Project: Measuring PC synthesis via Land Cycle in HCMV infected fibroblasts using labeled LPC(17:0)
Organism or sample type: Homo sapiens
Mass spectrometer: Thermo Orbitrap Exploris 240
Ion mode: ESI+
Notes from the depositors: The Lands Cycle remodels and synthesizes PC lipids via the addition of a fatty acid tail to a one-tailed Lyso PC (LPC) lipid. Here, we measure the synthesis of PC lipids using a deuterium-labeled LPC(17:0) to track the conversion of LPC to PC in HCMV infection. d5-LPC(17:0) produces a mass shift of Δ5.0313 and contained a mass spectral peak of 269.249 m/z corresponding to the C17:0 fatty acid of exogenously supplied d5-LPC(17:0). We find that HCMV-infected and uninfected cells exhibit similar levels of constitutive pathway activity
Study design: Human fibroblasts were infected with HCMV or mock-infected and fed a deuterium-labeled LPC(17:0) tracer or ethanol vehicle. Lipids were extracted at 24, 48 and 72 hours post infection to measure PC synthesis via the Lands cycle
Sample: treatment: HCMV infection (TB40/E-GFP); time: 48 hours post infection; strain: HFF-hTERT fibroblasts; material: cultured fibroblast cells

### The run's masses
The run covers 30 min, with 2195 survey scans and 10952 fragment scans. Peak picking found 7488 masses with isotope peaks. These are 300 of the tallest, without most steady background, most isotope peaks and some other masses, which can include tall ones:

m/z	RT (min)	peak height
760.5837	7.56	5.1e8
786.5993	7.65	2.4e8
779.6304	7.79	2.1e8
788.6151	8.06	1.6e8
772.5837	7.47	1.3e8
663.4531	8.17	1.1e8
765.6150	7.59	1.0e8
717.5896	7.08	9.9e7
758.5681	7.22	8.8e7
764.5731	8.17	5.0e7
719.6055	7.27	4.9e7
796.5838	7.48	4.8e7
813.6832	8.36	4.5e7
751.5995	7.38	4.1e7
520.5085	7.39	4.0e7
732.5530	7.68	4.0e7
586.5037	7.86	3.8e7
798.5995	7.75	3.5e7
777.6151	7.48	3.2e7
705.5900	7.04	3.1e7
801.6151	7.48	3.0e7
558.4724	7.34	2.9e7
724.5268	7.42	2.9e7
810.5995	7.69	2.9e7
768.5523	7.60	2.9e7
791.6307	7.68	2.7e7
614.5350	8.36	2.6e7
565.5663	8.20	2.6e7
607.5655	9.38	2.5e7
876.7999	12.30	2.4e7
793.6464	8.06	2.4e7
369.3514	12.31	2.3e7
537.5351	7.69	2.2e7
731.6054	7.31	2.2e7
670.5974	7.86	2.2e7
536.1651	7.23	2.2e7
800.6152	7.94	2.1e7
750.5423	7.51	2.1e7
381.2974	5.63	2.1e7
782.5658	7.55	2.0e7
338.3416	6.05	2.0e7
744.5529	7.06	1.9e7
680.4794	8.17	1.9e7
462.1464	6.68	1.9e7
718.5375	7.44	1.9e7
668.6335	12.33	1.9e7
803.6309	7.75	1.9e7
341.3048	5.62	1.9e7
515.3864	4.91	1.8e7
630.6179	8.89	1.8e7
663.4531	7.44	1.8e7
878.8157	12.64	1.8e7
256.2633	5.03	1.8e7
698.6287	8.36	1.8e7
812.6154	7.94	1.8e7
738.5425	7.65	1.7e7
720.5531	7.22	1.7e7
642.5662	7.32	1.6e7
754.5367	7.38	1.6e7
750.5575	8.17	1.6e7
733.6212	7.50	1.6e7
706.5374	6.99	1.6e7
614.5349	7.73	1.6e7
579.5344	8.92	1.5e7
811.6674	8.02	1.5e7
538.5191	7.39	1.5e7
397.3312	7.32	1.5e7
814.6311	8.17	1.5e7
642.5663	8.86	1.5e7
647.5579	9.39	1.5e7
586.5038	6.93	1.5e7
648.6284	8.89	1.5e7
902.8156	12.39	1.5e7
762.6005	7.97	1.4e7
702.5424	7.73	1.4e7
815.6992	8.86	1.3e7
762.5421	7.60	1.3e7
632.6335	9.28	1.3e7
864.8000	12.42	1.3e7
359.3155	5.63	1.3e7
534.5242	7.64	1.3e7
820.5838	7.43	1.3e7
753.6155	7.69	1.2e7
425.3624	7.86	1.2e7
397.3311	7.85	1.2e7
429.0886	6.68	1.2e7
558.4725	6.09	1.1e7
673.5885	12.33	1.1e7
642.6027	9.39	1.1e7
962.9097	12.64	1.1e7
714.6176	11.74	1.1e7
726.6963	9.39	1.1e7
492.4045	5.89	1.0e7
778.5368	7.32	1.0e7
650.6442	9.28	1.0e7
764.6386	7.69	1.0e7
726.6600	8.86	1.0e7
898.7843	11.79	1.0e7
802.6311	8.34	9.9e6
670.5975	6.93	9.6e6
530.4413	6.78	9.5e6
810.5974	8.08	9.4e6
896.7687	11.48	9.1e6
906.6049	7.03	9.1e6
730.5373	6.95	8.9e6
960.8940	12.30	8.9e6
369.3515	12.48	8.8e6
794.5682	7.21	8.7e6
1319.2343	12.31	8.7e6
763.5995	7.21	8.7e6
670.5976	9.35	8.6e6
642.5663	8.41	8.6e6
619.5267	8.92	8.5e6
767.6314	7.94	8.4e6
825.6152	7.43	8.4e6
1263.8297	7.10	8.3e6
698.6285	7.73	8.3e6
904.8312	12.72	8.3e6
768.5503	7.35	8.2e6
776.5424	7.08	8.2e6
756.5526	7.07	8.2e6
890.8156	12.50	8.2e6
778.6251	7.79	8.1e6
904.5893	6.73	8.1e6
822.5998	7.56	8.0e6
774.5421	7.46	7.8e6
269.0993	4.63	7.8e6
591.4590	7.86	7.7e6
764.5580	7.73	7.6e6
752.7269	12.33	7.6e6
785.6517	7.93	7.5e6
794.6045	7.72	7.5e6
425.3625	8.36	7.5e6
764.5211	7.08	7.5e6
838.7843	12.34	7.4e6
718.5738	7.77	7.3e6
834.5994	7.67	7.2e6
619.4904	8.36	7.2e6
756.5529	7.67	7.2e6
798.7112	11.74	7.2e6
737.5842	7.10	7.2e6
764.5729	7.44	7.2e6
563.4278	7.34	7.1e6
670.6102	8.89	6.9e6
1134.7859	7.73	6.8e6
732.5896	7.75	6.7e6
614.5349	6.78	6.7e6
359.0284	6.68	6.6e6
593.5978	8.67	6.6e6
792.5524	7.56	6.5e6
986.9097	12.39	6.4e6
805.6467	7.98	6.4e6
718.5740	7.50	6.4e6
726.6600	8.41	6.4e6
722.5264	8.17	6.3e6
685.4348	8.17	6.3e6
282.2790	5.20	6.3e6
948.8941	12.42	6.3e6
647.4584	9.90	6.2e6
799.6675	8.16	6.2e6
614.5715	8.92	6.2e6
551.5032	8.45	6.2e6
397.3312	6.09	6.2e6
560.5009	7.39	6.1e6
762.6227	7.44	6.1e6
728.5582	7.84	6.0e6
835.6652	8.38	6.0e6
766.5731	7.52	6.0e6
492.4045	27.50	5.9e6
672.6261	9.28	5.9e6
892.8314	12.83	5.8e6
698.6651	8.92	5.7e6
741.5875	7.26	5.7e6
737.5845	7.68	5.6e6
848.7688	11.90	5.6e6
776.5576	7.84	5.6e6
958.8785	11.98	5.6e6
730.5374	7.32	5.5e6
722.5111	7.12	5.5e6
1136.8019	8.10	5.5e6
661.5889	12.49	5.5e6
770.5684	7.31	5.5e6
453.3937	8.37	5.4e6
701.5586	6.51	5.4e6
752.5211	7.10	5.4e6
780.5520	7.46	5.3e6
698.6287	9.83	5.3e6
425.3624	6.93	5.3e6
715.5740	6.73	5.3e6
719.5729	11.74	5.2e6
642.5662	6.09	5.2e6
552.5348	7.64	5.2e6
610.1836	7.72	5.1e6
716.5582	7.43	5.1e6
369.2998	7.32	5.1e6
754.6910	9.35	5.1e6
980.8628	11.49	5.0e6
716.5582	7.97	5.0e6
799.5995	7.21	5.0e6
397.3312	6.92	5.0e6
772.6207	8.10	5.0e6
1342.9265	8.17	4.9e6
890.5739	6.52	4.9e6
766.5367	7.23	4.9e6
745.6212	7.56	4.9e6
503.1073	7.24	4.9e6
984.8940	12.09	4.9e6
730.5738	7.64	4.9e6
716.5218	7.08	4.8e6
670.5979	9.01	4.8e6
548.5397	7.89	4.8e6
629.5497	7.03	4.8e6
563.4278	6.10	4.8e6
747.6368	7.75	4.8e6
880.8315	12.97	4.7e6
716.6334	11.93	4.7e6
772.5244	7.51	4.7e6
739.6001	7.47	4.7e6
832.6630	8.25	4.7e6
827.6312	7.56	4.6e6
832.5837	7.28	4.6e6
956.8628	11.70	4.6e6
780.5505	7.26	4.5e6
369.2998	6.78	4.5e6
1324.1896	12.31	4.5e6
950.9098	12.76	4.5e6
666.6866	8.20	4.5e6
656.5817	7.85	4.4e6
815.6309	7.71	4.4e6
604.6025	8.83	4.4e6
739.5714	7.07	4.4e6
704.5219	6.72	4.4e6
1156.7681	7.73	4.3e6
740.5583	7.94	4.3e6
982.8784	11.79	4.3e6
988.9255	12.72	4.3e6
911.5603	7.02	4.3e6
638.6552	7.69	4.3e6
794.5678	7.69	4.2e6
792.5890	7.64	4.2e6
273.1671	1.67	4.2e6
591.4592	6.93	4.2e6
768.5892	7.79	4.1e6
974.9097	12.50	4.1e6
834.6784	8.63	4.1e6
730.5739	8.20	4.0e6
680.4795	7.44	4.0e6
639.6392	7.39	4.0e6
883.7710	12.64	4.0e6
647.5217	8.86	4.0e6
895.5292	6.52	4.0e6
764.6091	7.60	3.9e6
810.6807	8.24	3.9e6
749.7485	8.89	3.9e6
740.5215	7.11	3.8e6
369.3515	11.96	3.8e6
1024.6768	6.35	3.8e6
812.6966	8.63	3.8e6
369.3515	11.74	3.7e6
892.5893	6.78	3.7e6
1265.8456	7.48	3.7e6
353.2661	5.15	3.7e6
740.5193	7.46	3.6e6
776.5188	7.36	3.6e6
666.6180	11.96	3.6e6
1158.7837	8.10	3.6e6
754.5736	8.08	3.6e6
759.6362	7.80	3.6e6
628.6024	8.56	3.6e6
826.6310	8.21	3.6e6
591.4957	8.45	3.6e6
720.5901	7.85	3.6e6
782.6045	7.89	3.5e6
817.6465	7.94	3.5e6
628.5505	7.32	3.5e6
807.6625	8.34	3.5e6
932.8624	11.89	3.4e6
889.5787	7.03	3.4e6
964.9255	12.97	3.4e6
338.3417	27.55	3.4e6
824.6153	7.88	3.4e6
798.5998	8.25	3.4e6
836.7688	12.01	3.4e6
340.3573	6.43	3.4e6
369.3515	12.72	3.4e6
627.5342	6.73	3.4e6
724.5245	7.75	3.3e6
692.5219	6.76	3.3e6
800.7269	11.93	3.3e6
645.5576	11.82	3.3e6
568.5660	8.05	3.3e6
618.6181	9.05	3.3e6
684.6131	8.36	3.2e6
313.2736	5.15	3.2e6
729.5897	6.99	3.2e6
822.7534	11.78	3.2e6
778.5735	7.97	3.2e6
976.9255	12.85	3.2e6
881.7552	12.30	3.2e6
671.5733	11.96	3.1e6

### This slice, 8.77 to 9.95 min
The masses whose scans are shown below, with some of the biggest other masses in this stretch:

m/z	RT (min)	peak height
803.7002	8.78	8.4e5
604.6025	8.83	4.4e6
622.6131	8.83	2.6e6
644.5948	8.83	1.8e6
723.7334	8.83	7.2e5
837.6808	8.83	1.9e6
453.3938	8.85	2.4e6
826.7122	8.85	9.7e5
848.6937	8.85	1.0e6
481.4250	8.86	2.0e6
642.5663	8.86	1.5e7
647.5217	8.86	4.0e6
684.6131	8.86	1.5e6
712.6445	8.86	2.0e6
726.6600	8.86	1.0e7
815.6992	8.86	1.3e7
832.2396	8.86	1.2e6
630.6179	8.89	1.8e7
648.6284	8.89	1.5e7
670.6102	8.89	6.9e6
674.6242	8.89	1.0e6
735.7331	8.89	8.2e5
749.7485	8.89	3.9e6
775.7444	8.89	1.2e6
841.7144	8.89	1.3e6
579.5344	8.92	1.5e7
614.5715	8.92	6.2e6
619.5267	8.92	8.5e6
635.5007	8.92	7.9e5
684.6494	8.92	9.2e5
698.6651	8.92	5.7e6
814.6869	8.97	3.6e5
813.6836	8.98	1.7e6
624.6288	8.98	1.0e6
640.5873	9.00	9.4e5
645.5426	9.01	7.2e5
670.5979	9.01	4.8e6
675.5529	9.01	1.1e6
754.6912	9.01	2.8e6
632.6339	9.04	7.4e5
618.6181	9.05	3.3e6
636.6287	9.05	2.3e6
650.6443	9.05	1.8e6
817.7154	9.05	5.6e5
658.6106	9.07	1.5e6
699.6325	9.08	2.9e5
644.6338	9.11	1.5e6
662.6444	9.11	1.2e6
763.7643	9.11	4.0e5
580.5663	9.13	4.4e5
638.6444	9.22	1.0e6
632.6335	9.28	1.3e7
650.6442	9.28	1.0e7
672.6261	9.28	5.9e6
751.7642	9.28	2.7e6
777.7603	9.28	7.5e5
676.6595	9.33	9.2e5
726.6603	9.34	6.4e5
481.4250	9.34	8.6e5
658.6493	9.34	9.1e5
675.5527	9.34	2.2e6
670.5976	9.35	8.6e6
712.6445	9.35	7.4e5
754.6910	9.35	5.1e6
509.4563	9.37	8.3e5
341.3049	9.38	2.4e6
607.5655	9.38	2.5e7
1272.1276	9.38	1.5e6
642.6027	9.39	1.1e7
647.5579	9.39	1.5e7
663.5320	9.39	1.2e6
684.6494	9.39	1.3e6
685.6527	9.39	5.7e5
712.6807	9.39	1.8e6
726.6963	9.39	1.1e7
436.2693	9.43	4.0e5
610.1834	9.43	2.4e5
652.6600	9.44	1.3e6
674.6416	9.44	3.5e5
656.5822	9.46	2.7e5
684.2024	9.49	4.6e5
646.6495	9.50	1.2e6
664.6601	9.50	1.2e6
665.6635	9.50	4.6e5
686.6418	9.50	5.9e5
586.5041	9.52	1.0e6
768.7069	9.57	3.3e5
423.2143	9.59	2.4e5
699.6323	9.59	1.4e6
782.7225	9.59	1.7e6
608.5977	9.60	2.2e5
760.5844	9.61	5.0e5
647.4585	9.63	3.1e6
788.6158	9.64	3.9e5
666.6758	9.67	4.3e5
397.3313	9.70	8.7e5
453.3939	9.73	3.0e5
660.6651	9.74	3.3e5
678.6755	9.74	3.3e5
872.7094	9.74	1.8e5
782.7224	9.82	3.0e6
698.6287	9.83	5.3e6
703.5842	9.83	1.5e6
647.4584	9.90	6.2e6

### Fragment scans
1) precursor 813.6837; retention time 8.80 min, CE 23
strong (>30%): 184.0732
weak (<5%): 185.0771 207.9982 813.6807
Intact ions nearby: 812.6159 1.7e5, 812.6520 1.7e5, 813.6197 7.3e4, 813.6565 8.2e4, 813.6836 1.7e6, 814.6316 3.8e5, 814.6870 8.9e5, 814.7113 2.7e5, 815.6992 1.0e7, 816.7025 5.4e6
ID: Likely formula C47H93N2O6P ([M+H]+, ion C47H94N2O6P+). (p = 0.97). Likely class: Sphingolipids.
Assigned peaks:
813.6807: precursor
184.0732: C5H15NO4P+

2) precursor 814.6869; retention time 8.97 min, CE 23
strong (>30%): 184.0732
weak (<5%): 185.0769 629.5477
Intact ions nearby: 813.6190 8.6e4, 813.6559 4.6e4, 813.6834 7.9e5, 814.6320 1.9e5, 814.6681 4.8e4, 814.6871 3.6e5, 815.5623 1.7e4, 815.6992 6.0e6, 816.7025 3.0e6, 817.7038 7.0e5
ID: Lipid SM 42:2;O2 (C47H93N2O6P, [M+H]+); chains and positions are not fixed. What was isolated is the M+1 isotope of that ion. (p = 0.91)

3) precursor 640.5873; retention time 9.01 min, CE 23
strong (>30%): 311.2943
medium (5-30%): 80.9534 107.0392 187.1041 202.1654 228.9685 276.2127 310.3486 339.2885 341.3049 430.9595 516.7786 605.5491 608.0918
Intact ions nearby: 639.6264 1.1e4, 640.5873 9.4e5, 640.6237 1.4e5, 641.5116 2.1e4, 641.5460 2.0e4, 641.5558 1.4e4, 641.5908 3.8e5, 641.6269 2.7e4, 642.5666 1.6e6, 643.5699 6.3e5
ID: Likely formula C39H74O5 ([M+NH4]+, ion C39H78NO5+). This scan alone may not settle the call. (p = 0.81).
Assigned peaks:
605.5491: C39H73O4+ (loss of H2O + NH3)
341.3049: C21H41O3+
339.2885: C21H39O3+
311.2943: C20H39O2+

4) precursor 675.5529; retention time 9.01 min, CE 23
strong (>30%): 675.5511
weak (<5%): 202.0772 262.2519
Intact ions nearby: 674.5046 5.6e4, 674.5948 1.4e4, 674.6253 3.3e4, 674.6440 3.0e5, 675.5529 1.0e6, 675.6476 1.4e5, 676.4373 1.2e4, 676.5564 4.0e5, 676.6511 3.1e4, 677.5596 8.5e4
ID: Composition C40H76NaO6+; not identified further. This ion alone may not settle the call.

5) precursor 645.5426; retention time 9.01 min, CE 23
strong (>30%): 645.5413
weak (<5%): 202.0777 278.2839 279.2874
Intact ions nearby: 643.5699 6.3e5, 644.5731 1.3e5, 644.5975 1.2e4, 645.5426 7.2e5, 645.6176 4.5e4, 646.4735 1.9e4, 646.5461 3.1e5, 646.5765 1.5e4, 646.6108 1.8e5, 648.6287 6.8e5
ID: Comes out with scan 3, and the two masses fit one molecule, C39H74O5, as [M+NH4]+ there and [M+Na]+ here. So this ion is probably C39H74NaO5+.

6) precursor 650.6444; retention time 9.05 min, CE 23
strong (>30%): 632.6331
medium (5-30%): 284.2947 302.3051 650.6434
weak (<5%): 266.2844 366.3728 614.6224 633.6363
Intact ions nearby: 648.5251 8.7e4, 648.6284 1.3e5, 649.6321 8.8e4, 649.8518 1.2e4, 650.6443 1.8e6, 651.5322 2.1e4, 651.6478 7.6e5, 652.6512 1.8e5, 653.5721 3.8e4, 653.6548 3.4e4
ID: A weak lead: Cer 42:1;O2, C42H83NO3, [M+H]+. (p = 0.67).
Assigned peaks:
650.6434: precursor
632.6331: C42H82NO2+ (loss of H2O)
302.3051: C18H40NO2+
284.2947: C18H38NO+

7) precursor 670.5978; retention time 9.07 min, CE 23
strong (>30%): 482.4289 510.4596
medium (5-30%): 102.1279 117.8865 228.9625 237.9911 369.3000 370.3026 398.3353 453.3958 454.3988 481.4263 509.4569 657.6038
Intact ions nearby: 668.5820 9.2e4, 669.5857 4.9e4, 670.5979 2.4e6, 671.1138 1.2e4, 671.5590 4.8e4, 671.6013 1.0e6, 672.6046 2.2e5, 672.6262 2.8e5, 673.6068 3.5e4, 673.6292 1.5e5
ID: Tentative composition C40H80NO6+.

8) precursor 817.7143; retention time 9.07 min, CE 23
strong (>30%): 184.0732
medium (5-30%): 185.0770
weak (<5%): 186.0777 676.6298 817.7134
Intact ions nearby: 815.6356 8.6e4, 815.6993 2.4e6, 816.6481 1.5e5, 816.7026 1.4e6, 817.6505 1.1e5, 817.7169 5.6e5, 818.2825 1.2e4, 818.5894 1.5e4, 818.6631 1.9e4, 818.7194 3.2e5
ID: Likely formula C47H97N2O6P ([M+H]+, ion C47H98N2O6P+). (p = 0.88). Likely class: Sphingolipids.
Assigned peaks:
817.7134: precursor
184.0732: C5H15NO4P+

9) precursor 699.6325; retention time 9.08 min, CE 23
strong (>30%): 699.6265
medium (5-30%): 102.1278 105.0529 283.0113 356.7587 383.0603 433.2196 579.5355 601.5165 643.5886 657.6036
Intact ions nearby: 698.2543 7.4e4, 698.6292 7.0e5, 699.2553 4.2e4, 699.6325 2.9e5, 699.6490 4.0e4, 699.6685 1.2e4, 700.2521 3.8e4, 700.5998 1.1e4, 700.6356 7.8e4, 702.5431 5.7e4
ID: Tentative composition C42H84NO6+. What was isolated is the M+1 isotope of that ion. (p = 0.69)

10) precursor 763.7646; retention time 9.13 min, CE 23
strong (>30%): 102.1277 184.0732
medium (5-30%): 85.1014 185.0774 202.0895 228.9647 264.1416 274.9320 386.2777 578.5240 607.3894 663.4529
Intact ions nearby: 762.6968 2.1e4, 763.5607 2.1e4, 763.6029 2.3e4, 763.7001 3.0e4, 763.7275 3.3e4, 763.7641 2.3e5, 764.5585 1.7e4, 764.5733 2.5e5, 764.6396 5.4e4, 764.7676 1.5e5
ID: No confident match or formula.

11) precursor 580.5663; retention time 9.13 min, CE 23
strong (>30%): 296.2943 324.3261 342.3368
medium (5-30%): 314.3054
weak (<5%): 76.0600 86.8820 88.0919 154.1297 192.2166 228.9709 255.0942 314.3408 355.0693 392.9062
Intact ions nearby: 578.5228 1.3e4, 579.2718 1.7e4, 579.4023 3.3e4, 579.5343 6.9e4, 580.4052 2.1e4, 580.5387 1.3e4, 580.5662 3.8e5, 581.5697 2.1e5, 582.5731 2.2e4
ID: Likely formula C37H73NO3 ([M+H]+, ion C37H74NO3+). (p = 0.73).
Assigned peaks:
342.3368: C21H44NO2+
324.3261: C21H42NO+
314.3054: C19H40NO2+
296.2943: C19H38NO+

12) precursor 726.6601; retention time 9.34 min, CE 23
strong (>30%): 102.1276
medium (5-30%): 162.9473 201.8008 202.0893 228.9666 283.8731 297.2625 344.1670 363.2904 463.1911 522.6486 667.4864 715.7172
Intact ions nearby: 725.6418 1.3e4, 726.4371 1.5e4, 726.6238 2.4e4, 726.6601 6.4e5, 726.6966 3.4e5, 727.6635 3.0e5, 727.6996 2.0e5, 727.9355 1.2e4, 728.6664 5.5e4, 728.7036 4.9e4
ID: Tentative composition C44H88NO6+.

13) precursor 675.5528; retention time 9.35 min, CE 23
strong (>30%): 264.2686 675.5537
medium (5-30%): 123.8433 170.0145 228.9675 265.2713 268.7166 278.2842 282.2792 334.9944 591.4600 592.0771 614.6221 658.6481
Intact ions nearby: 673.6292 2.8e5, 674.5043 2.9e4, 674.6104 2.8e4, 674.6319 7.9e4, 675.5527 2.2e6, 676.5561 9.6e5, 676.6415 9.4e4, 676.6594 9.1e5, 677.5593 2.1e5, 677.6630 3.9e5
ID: Composition C40H76NaO6+; not identified further. This ion alone may not settle the call. Some main peaks are unassigned, so the spectrum may be mixed.

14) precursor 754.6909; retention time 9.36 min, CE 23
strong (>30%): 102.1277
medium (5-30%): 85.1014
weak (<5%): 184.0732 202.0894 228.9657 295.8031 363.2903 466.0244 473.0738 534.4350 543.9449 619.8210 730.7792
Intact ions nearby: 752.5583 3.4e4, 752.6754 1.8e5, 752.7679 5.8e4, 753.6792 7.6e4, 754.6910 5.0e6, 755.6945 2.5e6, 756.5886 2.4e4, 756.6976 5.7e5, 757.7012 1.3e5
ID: Tentative composition C46H92NO6+. (p = 0.87).
Assigned peaks:
363.2903: C23H39O3+
85.1014: C6H13+

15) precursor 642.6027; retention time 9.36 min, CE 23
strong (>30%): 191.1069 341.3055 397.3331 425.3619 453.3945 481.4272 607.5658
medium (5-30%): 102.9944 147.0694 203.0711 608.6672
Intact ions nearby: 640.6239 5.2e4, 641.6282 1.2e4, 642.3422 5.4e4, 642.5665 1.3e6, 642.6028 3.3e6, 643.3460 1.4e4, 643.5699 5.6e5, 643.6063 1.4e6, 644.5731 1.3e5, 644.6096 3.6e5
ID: diacylglycerol; DG 18:0_18:0; C39H76O5; [M+NH4]+. The spectrum gives chain length, not branching or attachment site.
Assigned peaks:
607.5658: C39H75O4+ (loss of H2O + NH3)
341.3055: C21H41O3+
191.1069: C12H15O2+

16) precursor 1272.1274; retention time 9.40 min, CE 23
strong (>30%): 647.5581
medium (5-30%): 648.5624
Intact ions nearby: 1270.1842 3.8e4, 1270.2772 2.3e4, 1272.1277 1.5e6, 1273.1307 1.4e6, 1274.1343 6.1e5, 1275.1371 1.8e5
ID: Comes out with scan 15, and together they fit one molecule, C39H76O5, as [M+NH4]+ there and [2M+Na]+ here. That would make the ion C78H152NaO10+.

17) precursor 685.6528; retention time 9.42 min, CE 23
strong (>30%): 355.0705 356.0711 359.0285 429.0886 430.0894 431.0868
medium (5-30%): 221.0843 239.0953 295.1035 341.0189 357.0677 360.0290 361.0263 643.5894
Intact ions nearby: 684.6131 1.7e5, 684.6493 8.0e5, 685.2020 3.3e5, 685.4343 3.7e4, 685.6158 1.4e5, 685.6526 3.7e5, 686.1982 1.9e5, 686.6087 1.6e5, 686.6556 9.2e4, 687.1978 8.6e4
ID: Reads as siloxane background ion. (p = 0.95) The spectrum may be mixed.

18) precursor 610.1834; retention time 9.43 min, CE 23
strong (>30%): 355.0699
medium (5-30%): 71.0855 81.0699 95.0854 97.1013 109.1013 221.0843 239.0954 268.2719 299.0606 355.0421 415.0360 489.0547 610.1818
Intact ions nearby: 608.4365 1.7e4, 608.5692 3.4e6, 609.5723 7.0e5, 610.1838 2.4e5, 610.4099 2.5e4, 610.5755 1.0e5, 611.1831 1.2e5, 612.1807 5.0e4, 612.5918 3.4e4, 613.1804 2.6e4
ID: Reads as siloxane background ion. This scan alone may not settle the call. (p = 0.93) The spectrum may be mixed.

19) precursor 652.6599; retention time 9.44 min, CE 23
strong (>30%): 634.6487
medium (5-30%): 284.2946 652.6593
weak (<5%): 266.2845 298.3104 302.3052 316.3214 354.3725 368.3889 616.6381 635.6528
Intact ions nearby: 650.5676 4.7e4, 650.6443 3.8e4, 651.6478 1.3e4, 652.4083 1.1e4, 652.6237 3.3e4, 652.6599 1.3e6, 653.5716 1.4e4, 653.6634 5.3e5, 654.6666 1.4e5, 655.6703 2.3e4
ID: Cer 42:0;O2, C42H85NO3, [M+H]+ (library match). Sum composition; the individual chains are not resolved. Compound class: ceramide.
Assigned peaks:
652.6593: precursor
634.6487: C42H84NO2+ (loss of H2O)
616.6381: C42H82NO+ (loss of 2 H2O)
368.3889: C24H50NO+
302.3052: C18H40NO2+
284.2946: C18H38NO+
266.2845: C18H36N+

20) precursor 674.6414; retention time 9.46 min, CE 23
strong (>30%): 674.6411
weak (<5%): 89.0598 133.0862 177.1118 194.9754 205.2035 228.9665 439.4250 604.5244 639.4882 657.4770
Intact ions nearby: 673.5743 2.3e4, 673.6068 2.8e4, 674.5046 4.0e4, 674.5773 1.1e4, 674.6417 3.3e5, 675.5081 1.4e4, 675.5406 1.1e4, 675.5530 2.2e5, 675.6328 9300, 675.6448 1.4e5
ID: Elutes with scan 19, and the two masses fit one molecule, C42H85NO3, as [M+H]+ there and [M+Na]+ here. The ion is then C42H85NNaO3+.

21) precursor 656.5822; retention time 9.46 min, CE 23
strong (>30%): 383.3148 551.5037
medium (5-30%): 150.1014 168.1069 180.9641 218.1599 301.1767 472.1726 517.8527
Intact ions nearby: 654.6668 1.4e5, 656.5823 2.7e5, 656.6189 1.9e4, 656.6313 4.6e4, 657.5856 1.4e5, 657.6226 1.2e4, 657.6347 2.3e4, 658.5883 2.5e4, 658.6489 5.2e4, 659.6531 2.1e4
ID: Likely formula C39H74O6 ([M+NH4]+, ion C39H78NO6+). (p = 0.88).
Assigned peaks:
551.5037: C35H67O4+
383.3148: C23H43O4+

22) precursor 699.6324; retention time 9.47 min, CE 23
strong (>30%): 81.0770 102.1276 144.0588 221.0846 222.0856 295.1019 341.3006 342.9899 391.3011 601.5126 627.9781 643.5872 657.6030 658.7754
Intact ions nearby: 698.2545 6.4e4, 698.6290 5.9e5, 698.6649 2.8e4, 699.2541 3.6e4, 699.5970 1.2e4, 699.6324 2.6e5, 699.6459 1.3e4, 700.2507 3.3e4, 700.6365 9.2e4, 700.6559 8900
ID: Tentative composition C42H84NO6+. What was isolated is the M+1 isotope of that ion.

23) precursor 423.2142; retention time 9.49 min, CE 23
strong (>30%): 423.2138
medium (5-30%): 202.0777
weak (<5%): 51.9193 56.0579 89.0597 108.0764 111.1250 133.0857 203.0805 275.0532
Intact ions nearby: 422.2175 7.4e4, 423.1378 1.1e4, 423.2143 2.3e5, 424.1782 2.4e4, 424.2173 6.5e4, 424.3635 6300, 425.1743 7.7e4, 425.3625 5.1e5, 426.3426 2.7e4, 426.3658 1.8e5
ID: Unknown.

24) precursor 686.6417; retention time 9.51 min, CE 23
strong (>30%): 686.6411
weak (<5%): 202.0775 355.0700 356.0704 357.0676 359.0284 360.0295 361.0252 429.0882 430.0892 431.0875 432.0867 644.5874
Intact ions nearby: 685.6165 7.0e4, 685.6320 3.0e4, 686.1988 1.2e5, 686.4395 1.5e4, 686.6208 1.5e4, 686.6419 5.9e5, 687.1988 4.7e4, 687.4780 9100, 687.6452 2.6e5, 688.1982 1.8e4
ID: Tentative composition C43H85NNaO3+. This ion alone may not settle the call.

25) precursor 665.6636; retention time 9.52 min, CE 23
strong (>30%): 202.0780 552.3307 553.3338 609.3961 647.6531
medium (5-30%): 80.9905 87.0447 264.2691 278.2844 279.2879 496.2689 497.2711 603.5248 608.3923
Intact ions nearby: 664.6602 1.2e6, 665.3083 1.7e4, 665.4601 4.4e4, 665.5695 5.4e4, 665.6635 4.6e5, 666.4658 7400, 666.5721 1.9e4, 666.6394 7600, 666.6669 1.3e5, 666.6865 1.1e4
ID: Tentative composition C43H86NO3+. What was isolated is the M+1 isotope of that ion.

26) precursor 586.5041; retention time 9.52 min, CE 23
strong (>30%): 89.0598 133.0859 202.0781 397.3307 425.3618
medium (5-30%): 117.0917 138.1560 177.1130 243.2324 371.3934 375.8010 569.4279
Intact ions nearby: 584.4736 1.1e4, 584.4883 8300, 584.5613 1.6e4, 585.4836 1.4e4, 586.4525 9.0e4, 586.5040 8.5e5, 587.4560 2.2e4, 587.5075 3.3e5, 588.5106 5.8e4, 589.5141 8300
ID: Composition C34H68NO6+; not identified further. (p = 0.98). Likely class: Glycerolipids.
Assigned peaks:
425.3618: C26H49O4+
397.3307: C24H45O4+
243.2324: C15H31O2+
117.0917: C6H13O2+

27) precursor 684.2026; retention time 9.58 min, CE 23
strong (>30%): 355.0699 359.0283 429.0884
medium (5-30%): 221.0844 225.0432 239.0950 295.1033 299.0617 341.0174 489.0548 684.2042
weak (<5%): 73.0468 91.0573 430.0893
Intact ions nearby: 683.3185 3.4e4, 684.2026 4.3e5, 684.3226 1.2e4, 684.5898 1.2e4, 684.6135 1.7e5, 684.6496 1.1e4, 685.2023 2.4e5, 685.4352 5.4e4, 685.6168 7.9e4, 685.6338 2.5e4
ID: Reads as siloxane background ion. (p = 0.95)

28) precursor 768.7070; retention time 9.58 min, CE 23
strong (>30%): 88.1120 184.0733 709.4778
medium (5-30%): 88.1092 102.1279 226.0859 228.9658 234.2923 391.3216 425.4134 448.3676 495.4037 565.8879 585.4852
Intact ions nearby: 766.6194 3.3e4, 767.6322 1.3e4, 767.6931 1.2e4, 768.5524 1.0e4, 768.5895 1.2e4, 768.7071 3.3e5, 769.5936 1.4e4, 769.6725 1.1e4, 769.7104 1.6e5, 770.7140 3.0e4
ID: No confident match or formula.

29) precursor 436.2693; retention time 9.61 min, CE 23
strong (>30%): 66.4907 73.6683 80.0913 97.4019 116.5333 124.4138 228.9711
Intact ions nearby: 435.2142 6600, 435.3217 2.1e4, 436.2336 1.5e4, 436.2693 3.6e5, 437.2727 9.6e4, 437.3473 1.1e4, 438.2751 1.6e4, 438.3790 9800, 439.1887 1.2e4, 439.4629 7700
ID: Tentative composition C24H38NO6+. This scan alone may not settle the call. Some main peaks are unassigned, so the spectrum may be mixed.

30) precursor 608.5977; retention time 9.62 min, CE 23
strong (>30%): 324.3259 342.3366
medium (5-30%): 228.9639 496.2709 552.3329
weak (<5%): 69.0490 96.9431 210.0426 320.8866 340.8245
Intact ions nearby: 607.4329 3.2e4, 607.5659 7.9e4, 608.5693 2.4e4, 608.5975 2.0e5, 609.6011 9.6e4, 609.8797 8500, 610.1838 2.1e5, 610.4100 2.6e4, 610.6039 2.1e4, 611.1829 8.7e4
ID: Likely formula C39H77NO3 ([M+H]+, ion C39H78NO3+). (p = 0.90).
Assigned peaks:
342.3366: C21H44NO2+
324.3259: C21H42NO+
Chance of each structure for C39H77NO3 [M+H]+:
3-(octadecanoylamino)propyl octadecanoate, CCCCCCCCCCCCCCCCCC(=O)NCCCOC(=O)CCCCCCCCCCCCCCCCC (0.13)
2-[methyl(octadecanoyl)amino]ethyl octadecanoate, CCCCCCCCCCCCCCCCCC(=O)OCCN(C)C(=O)CCCCCCCCCCCCCCCCC (0.04)
other (0.83)

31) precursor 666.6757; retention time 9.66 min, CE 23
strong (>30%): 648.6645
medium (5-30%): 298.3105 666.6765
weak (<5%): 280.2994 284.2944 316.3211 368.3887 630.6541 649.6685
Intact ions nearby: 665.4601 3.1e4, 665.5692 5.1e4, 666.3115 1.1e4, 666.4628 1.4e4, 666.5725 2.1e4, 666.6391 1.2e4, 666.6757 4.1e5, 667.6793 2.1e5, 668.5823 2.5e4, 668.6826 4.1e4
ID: A weak lead: Cer 43:0;O2, C43H87NO3, [M+H]+. (p = 0.62).
Assigned peaks:
666.6765: precursor
648.6645: C43H86NO2+ (loss of H2O)
630.6541: C43H84NO+ (loss of 2 H2O)
316.3211: C19H42NO2+
298.3105: C19H40NO+

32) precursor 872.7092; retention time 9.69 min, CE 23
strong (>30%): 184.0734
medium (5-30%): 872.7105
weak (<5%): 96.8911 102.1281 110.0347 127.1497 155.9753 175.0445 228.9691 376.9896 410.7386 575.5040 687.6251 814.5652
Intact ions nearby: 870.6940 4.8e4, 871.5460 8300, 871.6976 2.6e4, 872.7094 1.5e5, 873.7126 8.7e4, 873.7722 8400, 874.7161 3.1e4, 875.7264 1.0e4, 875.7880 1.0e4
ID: Level 3: PC 42:1 | C50H98NO8P | [M+H]+. Only the total of carbons and double bonds is known.
Assigned peaks:
872.7105: precursor
184.0734: C5H15NO4P+

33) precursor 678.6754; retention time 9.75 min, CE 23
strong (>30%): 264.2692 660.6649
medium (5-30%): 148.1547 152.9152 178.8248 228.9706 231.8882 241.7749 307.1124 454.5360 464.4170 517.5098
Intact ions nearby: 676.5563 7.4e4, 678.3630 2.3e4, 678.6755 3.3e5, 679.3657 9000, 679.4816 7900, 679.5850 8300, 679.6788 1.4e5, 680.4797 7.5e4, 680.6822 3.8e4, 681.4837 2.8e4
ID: Likely the lipid Cer 44:0;O3 (C44H89NO4, [M+H-H2O]+).

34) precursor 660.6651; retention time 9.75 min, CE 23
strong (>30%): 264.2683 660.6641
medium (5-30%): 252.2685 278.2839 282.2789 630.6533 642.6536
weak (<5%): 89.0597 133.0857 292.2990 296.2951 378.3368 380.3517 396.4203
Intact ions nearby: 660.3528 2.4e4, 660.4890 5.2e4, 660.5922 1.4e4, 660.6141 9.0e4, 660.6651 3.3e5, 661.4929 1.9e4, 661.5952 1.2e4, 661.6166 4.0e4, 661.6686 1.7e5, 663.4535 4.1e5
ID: Elutes with scan 33, and together they fit one molecule, C44H89NO4, as [M+H-H2O]+ there and [M+H-2H2O]+ here. So this ion is probably C44H86NO2+.
Assigned peaks:
660.6641: precursor
642.6536: C44H84NO+ (loss of H2O)
630.6533: C43H84NO+ (loss of CH2O)
292.2990: C20H38N+
282.2789: C18H36NO+
278.2839: C19H36N+
264.2683: C18H34N+
252.2685: C17H34N+

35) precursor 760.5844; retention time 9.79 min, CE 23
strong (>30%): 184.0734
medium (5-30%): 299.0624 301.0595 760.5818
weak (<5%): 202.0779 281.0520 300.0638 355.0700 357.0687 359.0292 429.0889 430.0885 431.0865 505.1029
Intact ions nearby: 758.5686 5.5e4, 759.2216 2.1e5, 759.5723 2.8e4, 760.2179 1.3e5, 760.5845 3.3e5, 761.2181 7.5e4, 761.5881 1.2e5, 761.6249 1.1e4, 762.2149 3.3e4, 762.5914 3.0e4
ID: Lipid: PC 34:1 (C42H82NO8P, [M+H]+).
Assigned peaks:
760.5818: precursor
184.0734: C5H15NO4P+

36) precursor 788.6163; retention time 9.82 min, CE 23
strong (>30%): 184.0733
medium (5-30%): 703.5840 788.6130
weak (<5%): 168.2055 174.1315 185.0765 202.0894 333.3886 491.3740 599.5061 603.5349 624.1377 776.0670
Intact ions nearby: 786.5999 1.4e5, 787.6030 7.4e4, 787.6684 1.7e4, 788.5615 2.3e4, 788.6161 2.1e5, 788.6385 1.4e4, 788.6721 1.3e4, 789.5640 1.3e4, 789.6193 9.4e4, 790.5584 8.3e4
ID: PC 36:1, C44H86NO8P, [M+H]+; phosphatidylcholine by its class-specific fragments.
Assigned peaks:
788.6130: precursor
603.5349: C39H71O4+
184.0733: C5H15NO4P+

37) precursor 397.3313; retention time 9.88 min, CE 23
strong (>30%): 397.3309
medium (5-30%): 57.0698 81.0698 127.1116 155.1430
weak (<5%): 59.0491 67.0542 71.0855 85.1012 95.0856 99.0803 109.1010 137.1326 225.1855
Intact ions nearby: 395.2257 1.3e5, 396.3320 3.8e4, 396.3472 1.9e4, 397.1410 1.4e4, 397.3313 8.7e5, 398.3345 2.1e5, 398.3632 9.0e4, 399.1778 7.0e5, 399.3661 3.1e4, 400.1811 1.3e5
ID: Composition C24H45O4+; not identified further. (p = 0.99). Likely class: Fatty Acyls. Possibly formed in the source.
Assigned peaks:
397.3309: precursor
225.1855: C14H25O2+
155.1430: C10H19O+
137.1326: C10H17+
127.1116: C8H15O+
109.1010: C8H13+
99.0803: C6H11O+
95.0856: C7H11+
85.1012: C6H13+
81.0698: C6H9+
71.0855: C5H11+
67.0542: C5H7+
59.0491: C3H7O+
57.0698: C4H9+

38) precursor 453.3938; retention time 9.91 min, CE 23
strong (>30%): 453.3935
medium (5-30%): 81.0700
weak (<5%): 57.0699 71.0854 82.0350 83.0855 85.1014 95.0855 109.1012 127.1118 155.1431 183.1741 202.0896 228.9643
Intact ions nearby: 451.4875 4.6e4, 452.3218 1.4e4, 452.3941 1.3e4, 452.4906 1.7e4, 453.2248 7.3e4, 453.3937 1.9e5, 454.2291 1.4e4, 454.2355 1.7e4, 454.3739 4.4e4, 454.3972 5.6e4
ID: Composition C28H53O4+; not identified further. Possibly formed in the source. (p = 0.94).
Assigned peaks:
453.3935: precursor
183.1741: C12H23O+
155.1431: C10H19O+
127.1118: C8H15O+
109.1012: C8H13+
95.0855: C7H11+
85.1014: C6H13+
83.0855: C6H11+
81.0700: C6H9+
71.0854: C5H11+
57.0699: C4H9+

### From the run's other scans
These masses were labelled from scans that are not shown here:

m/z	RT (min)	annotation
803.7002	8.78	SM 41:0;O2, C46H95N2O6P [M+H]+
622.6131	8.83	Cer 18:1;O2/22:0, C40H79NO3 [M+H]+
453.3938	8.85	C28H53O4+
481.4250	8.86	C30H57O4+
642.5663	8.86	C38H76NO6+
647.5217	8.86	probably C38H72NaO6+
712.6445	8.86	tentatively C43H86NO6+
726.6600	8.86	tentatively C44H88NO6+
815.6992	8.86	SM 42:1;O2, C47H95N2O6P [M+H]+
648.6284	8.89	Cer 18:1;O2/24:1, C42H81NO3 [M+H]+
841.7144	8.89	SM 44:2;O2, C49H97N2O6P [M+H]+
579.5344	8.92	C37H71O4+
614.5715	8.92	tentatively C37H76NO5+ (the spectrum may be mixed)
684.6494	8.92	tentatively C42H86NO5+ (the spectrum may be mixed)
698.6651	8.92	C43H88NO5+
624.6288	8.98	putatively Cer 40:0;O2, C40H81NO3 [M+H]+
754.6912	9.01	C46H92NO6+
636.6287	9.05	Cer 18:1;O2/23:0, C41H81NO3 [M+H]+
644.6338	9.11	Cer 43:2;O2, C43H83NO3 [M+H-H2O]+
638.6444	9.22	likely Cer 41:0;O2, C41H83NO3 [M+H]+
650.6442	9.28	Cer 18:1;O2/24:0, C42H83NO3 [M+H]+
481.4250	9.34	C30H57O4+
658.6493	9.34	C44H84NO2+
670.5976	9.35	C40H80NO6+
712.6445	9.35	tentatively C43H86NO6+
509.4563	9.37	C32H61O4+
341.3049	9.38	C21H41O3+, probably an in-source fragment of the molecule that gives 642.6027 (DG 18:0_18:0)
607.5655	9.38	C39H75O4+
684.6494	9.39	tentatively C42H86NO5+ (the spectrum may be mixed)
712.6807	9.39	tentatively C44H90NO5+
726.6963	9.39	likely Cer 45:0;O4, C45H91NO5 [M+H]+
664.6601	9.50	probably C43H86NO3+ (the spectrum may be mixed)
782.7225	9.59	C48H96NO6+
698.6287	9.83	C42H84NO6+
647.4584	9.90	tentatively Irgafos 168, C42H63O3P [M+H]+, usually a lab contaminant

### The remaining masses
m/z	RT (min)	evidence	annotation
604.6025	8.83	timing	probably [M+H-H2O]+ of the molecule that gives 622.6131 (Cer 18:1;O2/22:0)
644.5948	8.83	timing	probably [M+Na]+ of the molecule that gives 622.6131 (Cer 18:1;O2/22:0)
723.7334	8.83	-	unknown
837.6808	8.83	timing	probably [M+Na]+ of the molecule that gives 815.6992 (SM 42:1;O2)
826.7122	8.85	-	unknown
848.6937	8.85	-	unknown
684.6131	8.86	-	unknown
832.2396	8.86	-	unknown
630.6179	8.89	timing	probably [M+H-H2O]+ of the molecule that gives 648.6284 (Cer 18:1;O2/24:1)
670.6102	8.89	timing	probably [M+Na]+ of the molecule that gives 648.6284 (Cer 18:1;O2/24:1)
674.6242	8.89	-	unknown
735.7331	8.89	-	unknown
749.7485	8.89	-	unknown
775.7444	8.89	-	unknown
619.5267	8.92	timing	probably [M+Na]+ of the molecule that gives 614.5715 (tentatively C37H72O5)
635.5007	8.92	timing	probably [M+K]+ of the molecule that gives 614.5715 (tentatively C37H72O5)
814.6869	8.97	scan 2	perhaps an isotope peak of C47H94N2O6P+
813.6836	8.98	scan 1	probably C47H93N2O6P [M+H]+
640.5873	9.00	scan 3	probably C39H74O5 [M+NH4]+
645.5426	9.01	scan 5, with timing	probably [M+Na]+ of the molecule that gives 640.5873 (C39H74O5)
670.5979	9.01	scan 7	tentatively C40H80NO6+
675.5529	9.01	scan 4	probably C40H76NaO6+
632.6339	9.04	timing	probably [M+H-H2O]+ of the molecule that gives 650.6443 (tentatively Cer 42:1;O2)
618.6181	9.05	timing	probably [M+H-H2O]+ of the molecule that gives 636.6287 (Cer 18:1;O2/23:0)
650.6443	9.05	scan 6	tentatively Cer 42:1;O2, C42H83NO3 [M+H]+
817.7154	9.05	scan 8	probably C47H97N2O6P [M+H]+
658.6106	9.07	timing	probably [M+Na]+ of the molecule that gives 636.6287 (Cer 18:1;O2/23:0)
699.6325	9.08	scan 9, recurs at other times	perhaps an isotope peak of C42H84NO6+ (perhaps background, or a peak's tail)
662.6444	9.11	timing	probably [M+H]+ of the molecule that gives 644.6338 (Cer 43:2;O2)
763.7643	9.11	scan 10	unknown
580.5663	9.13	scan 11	probably C37H73NO3 [M+H]+
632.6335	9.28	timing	probably [M+H-H2O]+ of the molecule that gives 650.6442 (Cer 18:1;O2/24:0)
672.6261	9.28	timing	probably [M+Na]+ of the molecule that gives 650.6442 (Cer 18:1;O2/24:0)
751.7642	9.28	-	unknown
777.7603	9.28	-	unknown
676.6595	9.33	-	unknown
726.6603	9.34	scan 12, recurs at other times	tentatively C44H88NO6+ (perhaps background, or a peak's tail)
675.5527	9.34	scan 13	probably C40H76NaO6+ (the spectrum may be mixed)
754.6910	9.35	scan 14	tentatively C46H92NO6+
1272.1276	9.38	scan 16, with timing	probably [2M+Na]+ of the molecule that gives 642.6027 (DG 18:0_18:0)
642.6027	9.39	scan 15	DG 18:0_18:0, C39H76O5 [M+NH4]+
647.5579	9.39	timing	probably [M+Na]+ of the molecule that gives 642.6027 (DG 18:0_18:0)
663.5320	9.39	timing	probably [M+K]+ of the molecule that gives 642.6027 (DG 18:0_18:0)
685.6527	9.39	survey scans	probably an isotope peak of 684.6494
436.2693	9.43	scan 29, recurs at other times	tentatively C24H38NO6+ (the spectrum may be mixed) (perhaps background, or a peak's tail)
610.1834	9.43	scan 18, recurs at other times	probably a siloxane background ion (perhaps background, or a peak's tail)
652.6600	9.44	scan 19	putatively Cer 42:0;O2, C42H85NO3 [M+H]+
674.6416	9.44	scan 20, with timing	probably [M+Na]+ of the molecule that gives 652.6600 (putatively Cer 42:0;O2)
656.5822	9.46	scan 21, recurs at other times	probably C39H74O6 [M+NH4]+ (perhaps background, or a peak's tail)
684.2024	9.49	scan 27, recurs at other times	probably a siloxane background ion (perhaps background, or a peak's tail)
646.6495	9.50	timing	probably [M+H-H2O]+ of the molecule that gives 664.6601 (C43H85NO3)
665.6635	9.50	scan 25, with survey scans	probably an isotope peak of 664.6601
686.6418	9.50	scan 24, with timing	probably [M+Na]+ of the molecule that gives 664.6601 (C43H85NO3)
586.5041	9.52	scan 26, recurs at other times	C34H68NO6+ (perhaps background, or a peak's tail)
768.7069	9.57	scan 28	unknown
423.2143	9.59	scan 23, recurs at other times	unknown (perhaps background, or a peak's tail)
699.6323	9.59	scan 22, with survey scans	probably an isotope peak of 698.6288
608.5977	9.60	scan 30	probably C39H77NO3 [M+H]+
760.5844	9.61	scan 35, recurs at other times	PC 34:1, C42H82NO8P [M+H]+ (perhaps background, or a peak's tail)
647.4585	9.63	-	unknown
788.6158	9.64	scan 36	PC 36:1, C44H86NO8P [M+H]+
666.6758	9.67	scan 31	tentatively Cer 43:0;O2, C43H87NO3 [M+H]+
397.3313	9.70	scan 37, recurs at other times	C24H45O4+ (perhaps background, or a peak's tail)
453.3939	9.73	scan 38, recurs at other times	C28H53O4+ (perhaps background, or a peak's tail)
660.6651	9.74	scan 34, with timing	probably [M+H-2H2O]+ of the molecule that gives 678.6755 (likely Cer 44:0;O3)
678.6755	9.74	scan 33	likely Cer 44:0;O3, C44H89NO4 [M+H-H2O]+
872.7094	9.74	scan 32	PC 42:1, C50H98NO8P [M+H]+
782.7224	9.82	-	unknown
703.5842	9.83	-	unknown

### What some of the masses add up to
- At 8.83 min, 3 masses probably come from one molecule, Cer 18:1;O2/22:0 (C40H79NO3): 622.6131 [M+H]+, 644.5948 [M+Na]+ and 604.6025 [M+H-H2O]+.
- At 8.86 min, 2 masses probably come from one molecule, SM 42:1;O2 (C47H95N2O6P): 815.6992 [M+H]+ and 837.6808 [M+Na]+.
- At 8.89 min, 3 masses probably come from one molecule, Cer 18:1;O2/24:1 (C42H81NO3): 648.6284 [M+H]+, 670.6102 [M+Na]+ and 630.6179 [M+H-H2O]+.
- At 8.92 min, 3 masses probably come from one molecule, C37H72O5: 614.5715 [M+NH4]+, 619.5267 [M+Na]+ and 635.5007 [M+K]+.
- At 9.00 min, 2 masses probably come from one molecule, C39H74O5: 640.5873 [M+NH4]+ and 645.5426 [M+Na]+.
- At 9.05 min, 3 masses probably come from one molecule, Cer 18:1;O2/23:0 (C41H81NO3): 636.6287 [M+H]+, 658.6106 [M+Na]+ and 618.6181 [M+H-H2O]+.
- At 9.05 min, 2 masses probably come from one molecule, tentatively Cer 42:1;O2 (C42H83NO3): 650.6443 [M+H]+ and 632.6339 [M+H-H2O]+.
- At 9.11 min, 2 masses probably come from one molecule, Cer 43:2;O2 (C43H83NO3): 644.6338 [M+H-H2O]+ and 662.6444 [M+H]+.
- At 9.28 min, 3 masses probably come from one molecule, Cer 18:1;O2/24:0 (C42H83NO3): 650.6442 [M+H]+, 672.6261 [M+Na]+ and 632.6335 [M+H-H2O]+.
- At 9.39 min, 5 masses probably come from one molecule, DG 18:0_18:0 (C39H76O5): 642.6027 [M+NH4]+, 647.5579 [M+Na]+, 663.5320 [M+K]+, 1272.1276 [2M+Na]+ and 341.3049 fragment.
- At 9.44 min, 2 masses probably come from one molecule, putatively Cer 42:0;O2 (C42H85NO3): 652.6600 [M+H]+ and 674.6416 [M+Na]+.
- At 9.50 min, 3 masses probably come from one molecule, C43H85NO3: 664.6601 [M+H]+, 686.6418 [M+Na]+ and 646.6495 [M+H-H2O]+.
- At 9.74 min, 2 masses probably come from one molecule, likely Cer 44:0;O3 (C44H89NO4): 678.6755 [M+H-H2O]+ and 660.6651 [M+H-2H2O]+.